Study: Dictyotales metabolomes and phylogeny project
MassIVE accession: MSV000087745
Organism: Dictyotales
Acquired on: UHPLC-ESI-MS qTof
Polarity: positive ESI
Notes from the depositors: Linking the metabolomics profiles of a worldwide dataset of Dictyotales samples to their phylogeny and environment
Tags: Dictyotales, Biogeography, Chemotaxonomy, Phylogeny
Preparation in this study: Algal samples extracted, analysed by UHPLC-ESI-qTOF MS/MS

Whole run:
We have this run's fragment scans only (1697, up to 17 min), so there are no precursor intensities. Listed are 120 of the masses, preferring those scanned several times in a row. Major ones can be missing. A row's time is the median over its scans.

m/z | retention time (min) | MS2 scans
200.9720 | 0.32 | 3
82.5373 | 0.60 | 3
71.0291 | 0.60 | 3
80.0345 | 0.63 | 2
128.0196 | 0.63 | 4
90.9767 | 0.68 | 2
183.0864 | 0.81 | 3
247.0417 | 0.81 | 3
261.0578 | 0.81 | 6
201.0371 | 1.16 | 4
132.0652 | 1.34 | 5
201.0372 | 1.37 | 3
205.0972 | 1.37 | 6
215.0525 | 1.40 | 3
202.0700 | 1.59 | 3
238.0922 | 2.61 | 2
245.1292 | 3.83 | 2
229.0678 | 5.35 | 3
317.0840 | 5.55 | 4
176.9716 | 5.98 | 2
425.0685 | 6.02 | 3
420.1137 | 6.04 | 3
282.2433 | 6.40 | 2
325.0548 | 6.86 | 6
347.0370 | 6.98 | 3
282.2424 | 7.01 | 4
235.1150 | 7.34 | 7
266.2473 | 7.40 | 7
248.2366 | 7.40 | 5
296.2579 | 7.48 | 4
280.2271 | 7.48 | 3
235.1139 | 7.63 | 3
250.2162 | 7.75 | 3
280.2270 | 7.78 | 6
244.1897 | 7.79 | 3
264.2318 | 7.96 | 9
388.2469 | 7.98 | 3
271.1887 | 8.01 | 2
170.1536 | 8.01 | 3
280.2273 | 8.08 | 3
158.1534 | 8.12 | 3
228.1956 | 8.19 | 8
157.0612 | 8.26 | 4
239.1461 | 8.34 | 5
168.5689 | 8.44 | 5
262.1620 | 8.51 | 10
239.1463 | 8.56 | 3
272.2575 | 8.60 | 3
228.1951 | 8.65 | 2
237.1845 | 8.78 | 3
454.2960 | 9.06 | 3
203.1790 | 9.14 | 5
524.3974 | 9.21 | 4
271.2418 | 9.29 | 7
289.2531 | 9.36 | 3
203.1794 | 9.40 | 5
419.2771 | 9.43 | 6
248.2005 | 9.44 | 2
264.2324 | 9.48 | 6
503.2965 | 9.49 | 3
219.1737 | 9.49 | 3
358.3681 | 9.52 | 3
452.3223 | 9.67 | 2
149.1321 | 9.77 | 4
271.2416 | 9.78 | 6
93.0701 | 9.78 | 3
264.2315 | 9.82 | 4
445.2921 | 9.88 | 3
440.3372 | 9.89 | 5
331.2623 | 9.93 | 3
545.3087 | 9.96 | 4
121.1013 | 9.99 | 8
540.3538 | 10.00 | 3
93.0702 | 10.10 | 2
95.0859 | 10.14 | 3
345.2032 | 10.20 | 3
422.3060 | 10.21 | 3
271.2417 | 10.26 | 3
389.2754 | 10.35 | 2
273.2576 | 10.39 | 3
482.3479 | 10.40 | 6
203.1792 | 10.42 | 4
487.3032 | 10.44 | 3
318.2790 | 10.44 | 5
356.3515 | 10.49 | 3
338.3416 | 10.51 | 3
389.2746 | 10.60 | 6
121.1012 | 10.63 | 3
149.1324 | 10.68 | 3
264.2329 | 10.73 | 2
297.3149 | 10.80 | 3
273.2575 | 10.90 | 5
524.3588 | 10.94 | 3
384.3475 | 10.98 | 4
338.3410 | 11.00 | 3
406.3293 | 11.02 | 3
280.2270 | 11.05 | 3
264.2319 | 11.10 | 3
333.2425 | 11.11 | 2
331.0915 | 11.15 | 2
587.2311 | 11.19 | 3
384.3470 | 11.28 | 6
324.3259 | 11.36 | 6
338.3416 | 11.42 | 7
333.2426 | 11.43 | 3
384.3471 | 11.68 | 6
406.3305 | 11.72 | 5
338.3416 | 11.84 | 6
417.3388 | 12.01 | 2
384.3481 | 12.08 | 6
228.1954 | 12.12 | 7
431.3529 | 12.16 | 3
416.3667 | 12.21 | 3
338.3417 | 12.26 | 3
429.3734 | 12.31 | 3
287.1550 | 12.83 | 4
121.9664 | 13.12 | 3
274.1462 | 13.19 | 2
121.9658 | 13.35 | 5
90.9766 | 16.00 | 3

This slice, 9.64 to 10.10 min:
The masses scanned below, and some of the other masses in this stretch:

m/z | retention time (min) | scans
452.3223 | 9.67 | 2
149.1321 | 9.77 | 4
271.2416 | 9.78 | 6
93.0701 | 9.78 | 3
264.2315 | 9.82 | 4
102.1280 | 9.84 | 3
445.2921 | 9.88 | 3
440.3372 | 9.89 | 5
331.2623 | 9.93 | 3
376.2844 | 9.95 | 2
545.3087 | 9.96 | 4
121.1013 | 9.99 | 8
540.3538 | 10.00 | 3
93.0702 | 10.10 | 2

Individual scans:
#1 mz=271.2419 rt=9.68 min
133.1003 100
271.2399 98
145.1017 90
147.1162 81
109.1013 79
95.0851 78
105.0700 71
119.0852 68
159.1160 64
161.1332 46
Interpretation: Formula candidates: C20H31+ 0.79. Assuming C20H31+: fragment formulas: 161.1332 C12H17+, 159.1160 C12H15+, 147.1162 C11H15+, 145.1017 C11H13+, 133.1003 C10H13+, 119.0852 C9H11+, 109.1013 C8H13+, 105.0700 C8H9+, 95.0851 C7H11+.

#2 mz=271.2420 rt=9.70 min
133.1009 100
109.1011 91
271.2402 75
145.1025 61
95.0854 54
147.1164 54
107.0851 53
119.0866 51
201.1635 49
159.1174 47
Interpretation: Low-mass fragments fit 159.1174 C12H15+, 147.1164 C11H15+, 133.1009 C10H13+, 109.1011 C8H13+, 107.0851 C8H11+, 95.0854 C7H11+.

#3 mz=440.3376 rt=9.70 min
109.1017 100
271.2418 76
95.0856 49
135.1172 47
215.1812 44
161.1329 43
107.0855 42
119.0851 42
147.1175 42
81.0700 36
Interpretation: Low-mass fragments fit 161.1329 C12H17+, 147.1175 C11H15+, 135.1172 C10H15+, 119.0851 C9H11+, 109.1017 C8H13+, 107.0855 C8H11+, 95.0856 C7H11+, 81.0700 C6H9+.

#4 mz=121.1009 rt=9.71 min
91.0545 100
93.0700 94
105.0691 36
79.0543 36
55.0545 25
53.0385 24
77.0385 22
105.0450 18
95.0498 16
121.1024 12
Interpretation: Composition C9H13+; not identified further.
Peak formulas, by exact mass: 121.1024 = C9H13+ precursor; 105.0691 = C8H9+; 93.0700 = C7H9+; 91.0545 = C7H7+; 79.0543 = C6H7+; 77.0385 = C6H5+; 55.0545 = C4H7+; 53.0385 = C4H5+

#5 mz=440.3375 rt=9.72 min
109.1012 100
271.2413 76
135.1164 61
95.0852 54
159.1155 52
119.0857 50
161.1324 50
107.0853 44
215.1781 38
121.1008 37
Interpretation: Low-mass fragments fit 161.1324 C12H17+, 135.1164 C10H15+, 121.1008 C9H13+, 119.0857 C9H11+, 109.1012 C8H13+, 107.0853 C8H11+, 95.0852 C7H11+.

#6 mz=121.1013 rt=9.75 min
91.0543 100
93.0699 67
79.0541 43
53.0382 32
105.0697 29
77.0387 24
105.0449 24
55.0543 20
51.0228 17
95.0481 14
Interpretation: Tentative composition C9H13+.
Peak formulas, by exact mass: 105.0697 = C8H9+; 93.0699 = C7H9+; 91.0543 = C7H7+; 79.0541 = C6H7+; 77.0387 = C6H5+; 55.0543 = C4H7+; 53.0382 = C4H5+; 51.0228 = C4H3+

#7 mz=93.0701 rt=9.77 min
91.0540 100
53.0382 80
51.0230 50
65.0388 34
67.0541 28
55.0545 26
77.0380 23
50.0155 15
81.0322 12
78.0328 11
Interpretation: Composition C7H9+; not identified further.
Peak formulas, by exact mass: 77.0380 = C6H5+; 67.0541 = C5H7+; 65.0388 = C5H5+; 55.0545 = C4H7+; 53.0382 = C4H5+; 51.0230 = C4H3+; 50.0155 = C4H2+•

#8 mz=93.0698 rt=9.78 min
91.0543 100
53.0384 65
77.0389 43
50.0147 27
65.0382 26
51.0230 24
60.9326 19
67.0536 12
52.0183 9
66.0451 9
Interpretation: Composition C7H9+; not identified further.
Peak formulas, by exact mass: 77.0389 = C6H5+; 67.0536 = C5H7+; 65.0382 = C5H5+; 53.0384 = C4H5+; 51.0230 = C4H3+; 50.0147 = C4H2+•

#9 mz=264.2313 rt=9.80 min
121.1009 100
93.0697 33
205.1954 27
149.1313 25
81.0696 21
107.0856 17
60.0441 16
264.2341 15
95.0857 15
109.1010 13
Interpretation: Composition C17H30NO+; not identified further.
Peak formulas, by exact mass: 264.2341 = C17H30NO+ precursor; 205.1954 = C15H25+; 121.1009 = C9H13+; 109.1010 = C8H13+; 107.0856 = C8H11+; 95.0857 = C7H11+; 93.0697 = C7H9+; 81.0696 = C6H9+; 60.0441 = C2H6NO+
Possible structures for C17H29NO [M+H]+ (probability): CC(=O)NC1(C)CCC(C(C)=CC=CC(C)C)CC1: 0.16; CC(=O)NC(C)(CCC=C(C)C)C1CC=C(C)CC1 (in silico): 0.06; CC(=O)NC12CCCC(C)(CCC3C1CC3(C)C)C2: 0.04; not listed: 0.74

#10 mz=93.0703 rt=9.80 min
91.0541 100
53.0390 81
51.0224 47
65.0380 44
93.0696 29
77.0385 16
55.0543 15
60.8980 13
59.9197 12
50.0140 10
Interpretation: Composition C7H9+; not identified further.
Peak formulas, by exact mass: 93.0696 = C7H9+ precursor; 77.0385 = C6H5+; 65.0380 = C5H5+; 55.0543 = C4H7+; 53.0390 = C4H5+; 51.0224 = C4H3+

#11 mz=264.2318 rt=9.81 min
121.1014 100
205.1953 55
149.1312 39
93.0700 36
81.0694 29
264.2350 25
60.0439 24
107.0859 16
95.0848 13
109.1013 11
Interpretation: Composition C17H30NO+; not identified further. Likely class: Prenol lipids.
Peak formulas, by exact mass: 264.2350 = C17H30NO+ precursor; 205.1953 = C15H25+; 121.1014 = C9H13+; 109.1013 = C8H13+; 107.0859 = C8H11+; 95.0848 = C7H11+; 93.0700 = C7H9+; 81.0694 = C6H9+; 60.0439 = C2H6NO+
Possible structures for C17H29NO [M+H]+ (probability): CC(=O)NC1(C)CCC(C(C)=CC=CC(C)C)CC1: 0.16; CC(=O)NC(C)(CCC=C(C)C)C1CC=C(C)CC1 (in silico): 0.06; CC(=O)NC12CCCC(C)(CCC3C1CC3(C)C)C2: 0.04; not listed: 0.74

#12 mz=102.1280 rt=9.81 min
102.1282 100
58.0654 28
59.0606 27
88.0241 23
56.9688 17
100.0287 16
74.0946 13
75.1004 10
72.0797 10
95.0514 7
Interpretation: Composition C6H16N+; not identified further. This scan alone may not settle the call.

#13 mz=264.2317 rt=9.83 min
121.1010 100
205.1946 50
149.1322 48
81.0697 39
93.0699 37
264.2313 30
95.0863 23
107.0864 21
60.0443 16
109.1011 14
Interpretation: Composition C17H30NO+; not identified further.
Peak formulas, by exact mass: 264.2313 = C17H30NO+ precursor; 205.1946 = C15H25+; 149.1322 = C11H17+; 121.1010 = C9H13+; 109.1011 = C8H13+; 107.0864 = C8H11+; 95.0863 = C7H11+; 93.0699 = C7H9+; 81.0697 = C6H9+; 60.0443 = C2H6NO+
Possible structures for C17H29NO [M+H]+ (probability): CC(=O)NC1(C)CCC(C(C)=CC=CC(C)C)CC1: 0.16; CC(=O)NC(C)(CCC=C(C)C)C1CC=C(C)CC1 (in silico): 0.06; CC(=O)NC12CCCC(C)(CCC3C1CC3(C)C)C2: 0.04; not listed: 0.74

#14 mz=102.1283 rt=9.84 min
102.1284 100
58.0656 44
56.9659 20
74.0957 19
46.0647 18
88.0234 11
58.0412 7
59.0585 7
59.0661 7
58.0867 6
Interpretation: [M+H]+ of C6H15N; best candidate, uncertain: Triethylamine, CCN(CC)CC. Likely class: Organonitrogen compounds.
Peak formulas, by exact mass: 102.1284 = C6H16N+ precursor; 74.0957 = C4H12N+; 58.0656 = C3H8N+; 46.0647 = C2H8N+
Possible structures for C6H15N [M+H]+ (probability): Triethylamine, CCN(CC)CC: 0.64; not listed: 0.36

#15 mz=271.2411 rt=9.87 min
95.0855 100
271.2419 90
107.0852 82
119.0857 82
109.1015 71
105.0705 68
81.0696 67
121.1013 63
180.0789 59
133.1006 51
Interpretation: Composition C20H31+; not identified further.
Peak formulas, by exact mass: 271.2419 = C20H31+ precursor; 133.1006 = C10H13+; 121.1013 = C9H13+; 119.0857 = C9H11+; 109.1015 = C8H13+; 107.0852 = C8H11+; 105.0705 = C8H9+; 95.0855 = C7H11+; 81.0696 = C6H9+

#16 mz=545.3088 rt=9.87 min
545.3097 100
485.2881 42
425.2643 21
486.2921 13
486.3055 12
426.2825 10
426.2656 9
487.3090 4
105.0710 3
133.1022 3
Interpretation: Tentative composition C31H45O8+. This scan alone may not settle the call.

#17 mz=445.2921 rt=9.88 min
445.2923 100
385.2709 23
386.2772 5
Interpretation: Ion C25H42NaO5+, likely [M+Na]+ of C25H42O5; structure open. This scan alone may not settle the call.
Peak formulas, by exact mass: 445.2923 = C25H42NaO5+ precursor; 385.2709 = C23H38NaO3+

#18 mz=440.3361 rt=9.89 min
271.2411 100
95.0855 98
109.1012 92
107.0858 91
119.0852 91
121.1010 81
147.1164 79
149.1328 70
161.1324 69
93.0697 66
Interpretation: Elutes with scan 17, and the two masses fit one molecule, C25H42O5, as [M+Na]+ there and [M+NH4]+ here. Without that clue: Formula candidates: C25H46NO5+ 0.83. Assuming C25H46NO5+: fragments: 161.1324 C12H17+, 149.1328 C11H17+, 147.1164 C11H15+, 121.1010 C9H13+, 119.0852 C9H11+, 109.1012 C8H13+, 107.0858 C8H11+, 95.0855 C7H11+, 93.0697 C7H9+.

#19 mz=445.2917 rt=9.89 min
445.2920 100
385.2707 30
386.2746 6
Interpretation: Ion C25H42NaO5+, likely [M+Na]+ of C25H42O5; structure open.
Peak formulas, by exact mass: 445.2920 = C25H42NaO5+ precursor; 385.2707 = C23H38NaO3+

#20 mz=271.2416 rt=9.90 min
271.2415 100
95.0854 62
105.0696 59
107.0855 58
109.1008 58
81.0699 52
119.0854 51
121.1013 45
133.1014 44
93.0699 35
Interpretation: Composition C20H31+; not identified further.
Peak formulas, by exact mass: 271.2415 = C20H31+ precursor; 133.1014 = C10H13+; 121.1013 = C9H13+; 119.0854 = C9H11+; 109.1008 = C8H13+; 107.0855 = C8H11+; 105.0696 = C8H9+; 95.0854 = C7H11+; 93.0699 = C7H9+; 81.0699 = C6H9+

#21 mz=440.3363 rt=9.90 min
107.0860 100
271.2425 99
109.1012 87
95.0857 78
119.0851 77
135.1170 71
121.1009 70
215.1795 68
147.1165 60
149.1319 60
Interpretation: Elutes with scan 17, and the two masses fit one molecule, C25H42O5, as [M+Na]+ there and [M+NH4]+ here. Without that clue: Formula candidates: C25H46NO5+ 0.87. Assuming C25H46NO5+: assigned ions: 215.1795 C16H23+, 149.1319 C11H17+, 147.1165 C11H15+, 135.1170 C10H15+, 121.1009 C9H13+, 119.0851 C9H11+, 109.1012 C8H13+, 107.0860 C8H11+, 95.0857 C7H11+.

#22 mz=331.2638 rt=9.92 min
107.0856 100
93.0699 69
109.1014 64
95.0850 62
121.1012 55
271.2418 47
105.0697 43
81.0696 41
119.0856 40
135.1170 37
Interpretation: Composition C22H35O2+; not identified further. This scan alone may not settle the call.
Peak formulas, by exact mass: 271.2418 = C20H31+; 135.1170 = C10H15+; 121.1012 = C9H13+; 119.0856 = C9H11+; 109.1014 = C8H13+; 107.0856 = C8H11+; 105.0697 = C8H9+; 95.0850 = C7H11+; 93.0699 = C7H9+; 81.0696 = C6H9+

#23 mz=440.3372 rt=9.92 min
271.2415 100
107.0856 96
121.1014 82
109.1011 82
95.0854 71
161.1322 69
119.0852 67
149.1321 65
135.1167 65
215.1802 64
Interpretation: Comes out with scan 17, and together they fit one molecule, C25H42O5, as [M+Na]+ there and [M+NH4]+ here. Without that clue: Formula candidates: C25H46NO5+ 0.81. Assuming C25H46NO5+: assigned ions: 215.1802 C16H23+, 161.1322 C12H17+, 149.1321 C11H17+, 135.1167 C10H15+, 121.1014 C9H13+, 119.0852 C9H11+, 109.1011 C8H13+, 107.0856 C8H11+, 95.0854 C7H11+.

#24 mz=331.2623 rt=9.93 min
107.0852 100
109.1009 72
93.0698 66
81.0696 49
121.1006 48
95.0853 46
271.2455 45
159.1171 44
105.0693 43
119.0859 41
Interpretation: Ion C22H35O2+, likely [M+H]+ of C22H34O2; structure open.
Peak formulas, by exact mass: 159.1171 = C12H15+; 121.1006 = C9H13+; 119.0859 = C9H11+; 109.1009 = C8H13+; 107.0852 = C8H11+; 105.0693 = C8H9+; 95.0853 = C7H11+; 93.0698 = C7H9+; 81.0696 = C6H9+

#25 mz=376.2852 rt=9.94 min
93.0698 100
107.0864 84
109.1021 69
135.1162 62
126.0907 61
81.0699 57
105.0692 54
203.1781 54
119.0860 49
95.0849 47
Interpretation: Ion C23H38NO3+, likely [M+H]+ of C23H37NO3; structure open.
Peak formulas, by exact mass: 135.1162 = C10H15+; 126.0907 = C7H12NO+; 119.0860 = C9H11+; 109.1021 = C8H13+; 107.0864 = C8H11+; 105.0692 = C8H9+; 95.0849 = C7H11+; 93.0698 = C7H9+; 81.0699 = C6H9+
Possible structures for C23H37NO3 [M+H]+ (probability): CC(=O)OC1CCC2(C)C(CCC3(C)C2CCC2C(=NO)CCC23C)C1C: 0.10; CCOC(=O)C1(C)CCCC2(C)C3CCC4(C)CC3(CCC12)CC4=NOC: 0.05; not listed: 0.85

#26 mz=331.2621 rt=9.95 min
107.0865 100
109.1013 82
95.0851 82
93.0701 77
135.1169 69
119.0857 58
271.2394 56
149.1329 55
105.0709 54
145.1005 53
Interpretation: Composition C22H35O2+; not identified further.
Peak formulas, by exact mass: 149.1329 = C11H17+; 145.1005 = C11H13+; 135.1169 = C10H15+; 119.0857 = C9H11+; 109.1013 = C8H13+; 107.0865 = C8H11+; 105.0709 = C8H9+; 95.0851 = C7H11+; 93.0701 = C7H9+

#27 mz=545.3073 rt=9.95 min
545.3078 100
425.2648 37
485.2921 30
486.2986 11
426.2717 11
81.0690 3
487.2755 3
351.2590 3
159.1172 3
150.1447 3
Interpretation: Tentative composition C29H46NaO8+.
Peak formulas, by exact mass: 545.3078 = C29H46NaO8+ precursor; 486.2986 = C29H42O6+•; 485.2921 = C29H41O6+; 425.2648 = C25H38NaO4+; 159.1172 = C12H15+; 81.0690 = C6H9+
Possible structures for C29H46O8 [M+Na]+ (probability): COC(=O)CCC(C)C1CCC2C3C(O)C(O)C4CC(OC(C)=O)CCC4(C)C3CC(OC(C)=O)C12C: 0.14; COCOC1CCC2(C)C(C1)CC(OC(C)=O)C1C2CC(OC(C)=O)C2(C)C1CCC2C1(C)OCCO1: 0.06; COC(=O)CCC(C)C1CCC2C3C(OC(C)=O)CC4CC(O)CC(O)C4(C)C3CC(OC(C)=O)C12C: 0.05; COC(=O)CCC(C)C1(O)CCC2C3C(OC(C)=O)CC4(O)CC(OC(C)=O)CCC4(C)C3CCC21C: 0.04; not listed: 0.71

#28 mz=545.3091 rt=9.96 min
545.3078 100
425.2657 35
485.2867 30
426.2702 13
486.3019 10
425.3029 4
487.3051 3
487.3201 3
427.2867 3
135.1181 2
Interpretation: Ion C29H46NaO8+, likely [M+Na]+ of C29H46O8; structure open.
Peak formulas, by exact mass: 545.3078 = C29H46NaO8+ precursor; 485.2867 = C27H42NaO6+; 427.2867 = C27H39O4+; 425.2657 = C25H38NaO4+
Possible structures for C29H46O8 [M+Na]+ (probability): COC(=O)CCC(C)C1CCC2C3C(OC(C)=O)CC4CC(O)C(OC(C)=O)CC4(C)C3CC(O)C12C: 0.09; COC(=O)CCC(C)C1CCC2C3C(OC(C)=O)CC4CC(O)CC(O)C4(C)C3CC(OC(C)=O)C12C: 0.08; COC(=O)CCC(C)C1CCC2C3C(O)C(O)C4CC(OC(C)=O)CCC4(C)C3CC(OC(C)=O)C12C: 0.06; not listed: 0.77

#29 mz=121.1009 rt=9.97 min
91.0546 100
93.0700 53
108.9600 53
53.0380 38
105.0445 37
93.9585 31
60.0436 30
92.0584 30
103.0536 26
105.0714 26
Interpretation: Composition C9H13+; not identified further. This scan alone may not settle the call. Much of the strong signal is not assigned to this ion.

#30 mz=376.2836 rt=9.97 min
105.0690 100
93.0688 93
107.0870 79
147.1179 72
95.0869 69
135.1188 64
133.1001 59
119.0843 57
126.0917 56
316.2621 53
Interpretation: Losses from the precursor: C2H4O2 to 316.2621. Low-mass fragments fit 126.0917 C7H12NO+, 105.0690 C8H9+.

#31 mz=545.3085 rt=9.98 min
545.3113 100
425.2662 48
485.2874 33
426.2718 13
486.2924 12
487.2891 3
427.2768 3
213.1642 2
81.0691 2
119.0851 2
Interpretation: Tentative composition C29H46NaO8+.
Peak formulas, by exact mass: 545.3113 = C29H46NaO8+ precursor; 485.2874 = C27H42NaO6+; 425.2662 = C25H38NaO4+; 213.1642 = C16H21+; 119.0851 = C9H11+; 81.0691 = C6H9+
Possible structures for C29H46O8 [M+Na]+ (probability): COC(=O)CCC(C)C1CCC2C3C(O)C(O)C4CC(OC(C)=O)CCC4(C)C3CC(OC(C)=O)C12C: 0.14; COCOC1CCC2(C)C(C1)CC(OC(C)=O)C1C2CC(OC(C)=O)C2(C)C1CCC2C1(C)OCCO1: 0.06; COC(=O)CCC(C)C1CCC2C3C(OC(C)=O)CC4CC(O)CC(O)C4(C)C3CC(OC(C)=O)C12C: 0.05; COC(=O)CCC(C)C1(O)CCC2C3C(OC(C)=O)CC4(O)CC(OC(C)=O)CCC4(C)C3CCC21C: 0.04; not listed: 0.71

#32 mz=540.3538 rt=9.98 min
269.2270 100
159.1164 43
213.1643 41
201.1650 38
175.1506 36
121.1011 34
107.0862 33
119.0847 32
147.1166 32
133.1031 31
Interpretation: Comes out with scan 28, and together they fit one molecule, C29H46O8, as [M+Na]+ there and [M+NH4]+ here. That would make the ion C29H50NO8+.
Peak formulas, by exact mass: 269.2270 = C20H29+; 213.1643 = C16H21+; 201.1650 = C15H21+; 159.1164 = C12H15+; 147.1166 = C11H15+; 121.1011 = C9H13+; 119.0847 = C9H11+; 107.0862 = C8H11+

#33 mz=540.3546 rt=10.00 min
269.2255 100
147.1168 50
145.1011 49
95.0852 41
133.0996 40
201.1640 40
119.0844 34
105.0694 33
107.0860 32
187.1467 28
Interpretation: Appears at about the same time as scan 28, and together they fit one molecule, C29H46O8, as [M+Na]+ there and [M+NH4]+ here. So this ion is probably C29H50NO8+.
Peak formulas, by exact mass: 269.2255 = C20H29+; 201.1640 = C15H21+; 147.1168 = C11H15+; 145.1011 = C11H13+; 107.0860 = C8H11+; 105.0694 = C8H9+; 95.0852 = C7H11+

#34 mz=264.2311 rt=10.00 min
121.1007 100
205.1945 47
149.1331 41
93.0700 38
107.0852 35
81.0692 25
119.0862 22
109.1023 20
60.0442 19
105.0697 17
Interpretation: Ion C17H30NO+, likely [M+H]+ of C17H29NO; structure open. Likely class: Prenol lipids.
Peak formulas, by exact mass: 205.1945 = C15H25+; 149.1331 = C11H17+; 121.1007 = C9H13+; 119.0862 = C9H11+; 107.0852 = C8H11+; 105.0697 = C8H9+; 93.0700 = C7H9+; 81.0692 = C6H9+; 60.0442 = C2H6NO+
Possible structures for C17H29NO [M+H]+ (probability): CC(=O)NC12CCCC(C)(CCC3C1CC3(C)C)C2: 0.06; CC(=O)NC1CC(C)(C)C2CCC3(C)CCCC12C3: 0.04; not listed: 0.90

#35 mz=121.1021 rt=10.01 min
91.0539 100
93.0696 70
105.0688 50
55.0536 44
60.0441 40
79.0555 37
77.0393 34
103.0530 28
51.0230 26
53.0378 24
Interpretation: Losses from the precursor: C3H6 to 79.0555. Low-mass fragments fit 93.0696 C7H9+, 91.0539 C7H7+, 77.0393 C6H5+, 55.0536 C4H7+, 53.0378 C4H5+, 51.0230 C4H3+.

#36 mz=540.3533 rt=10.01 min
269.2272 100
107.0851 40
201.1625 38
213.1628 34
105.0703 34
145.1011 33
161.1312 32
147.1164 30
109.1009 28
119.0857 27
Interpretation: Comes out with scan 28, and the two masses fit one molecule, C29H46O8, as [M+Na]+ there and [M+NH4]+ here. So this ion is probably C29H50NO8+.
Peak formulas, by exact mass: 269.2272 = C20H29+; 213.1628 = C16H21+; 147.1164 = C11H15+; 145.1011 = C11H13+; 119.0857 = C9H11+; 109.1009 = C8H13+; 107.0851 = C8H11+; 105.0703 = C8H9+

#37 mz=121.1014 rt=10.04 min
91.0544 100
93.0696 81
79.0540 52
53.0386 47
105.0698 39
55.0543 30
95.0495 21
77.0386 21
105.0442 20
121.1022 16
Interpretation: Tentative composition C9H13+.
Peak formulas, by exact mass: 121.1022 = C9H13+ precursor; 105.0698 = C8H9+; 93.0696 = C7H9+; 91.0544 = C7H7+; 79.0540 = C6H7+; 77.0386 = C6H5+; 55.0543 = C4H7+; 53.0386 = C4H5+

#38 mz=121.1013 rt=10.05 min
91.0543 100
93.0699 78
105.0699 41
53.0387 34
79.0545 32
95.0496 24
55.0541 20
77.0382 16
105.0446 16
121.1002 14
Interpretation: Composition C9H13+; not identified further. Likely class: Benzene and substituted derivatives.
Peak formulas, by exact mass: 121.1002 = C9H13+ precursor; 105.0699 = C8H9+; 93.0699 = C7H9+; 91.0543 = C7H7+; 79.0545 = C6H7+; 77.0382 = C6H5+; 55.0541 = C4H7+; 53.0387 = C4H5+

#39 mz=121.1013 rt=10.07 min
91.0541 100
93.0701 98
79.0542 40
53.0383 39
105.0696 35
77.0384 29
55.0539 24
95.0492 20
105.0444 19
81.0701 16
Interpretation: Composition C9H13+; not identified further.
Peak formulas, by exact mass: 105.0696 = C8H9+; 93.0701 = C7H9+; 91.0541 = C7H7+; 81.0701 = C6H9+; 79.0542 = C6H7+; 77.0384 = C6H5+; 55.0539 = C4H7+; 53.0383 = C4H5+

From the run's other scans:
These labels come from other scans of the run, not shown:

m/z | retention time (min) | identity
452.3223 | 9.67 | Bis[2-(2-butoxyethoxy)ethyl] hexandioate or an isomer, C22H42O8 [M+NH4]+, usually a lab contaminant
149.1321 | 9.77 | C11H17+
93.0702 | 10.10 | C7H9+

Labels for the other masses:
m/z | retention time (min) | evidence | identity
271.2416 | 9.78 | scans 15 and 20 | C20H31+
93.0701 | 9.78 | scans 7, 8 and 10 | C7H9+
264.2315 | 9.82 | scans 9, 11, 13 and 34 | probably C17H29NO [M+H]+
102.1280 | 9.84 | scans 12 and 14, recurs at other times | tentatively Triethylamine, C6H15N [M+H]+, usually a lab contaminant (perhaps background, or a peak's tail)
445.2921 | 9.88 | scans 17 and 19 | probably C25H42O5 [M+Na]+
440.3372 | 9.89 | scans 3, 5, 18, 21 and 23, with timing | probably [M+NH4]+ of the molecule that gives 445.2921 (C25H42O5)
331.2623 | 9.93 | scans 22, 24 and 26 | probably C22H34O2 [M+H]+
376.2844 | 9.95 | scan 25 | probably C23H37NO3 [M+H]+
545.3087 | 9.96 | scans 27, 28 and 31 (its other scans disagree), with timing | probably [M+Na]+ of the molecule that gives 540.3538 (C29H46O8)
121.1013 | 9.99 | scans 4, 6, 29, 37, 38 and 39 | C9H13+
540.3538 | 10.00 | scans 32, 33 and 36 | probably C29H46O8 [M+NH4]+

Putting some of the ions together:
- At 9.88 min, 2 masses probably come from one molecule, C25H42O5: 445.2921 [M+Na]+ and 440.3372 [M+NH4]+.
- At 10.00 min, 2 masses probably come from one molecule, C29H46O8: 540.3538 [M+NH4]+ and 545.3087 [M+Na]+.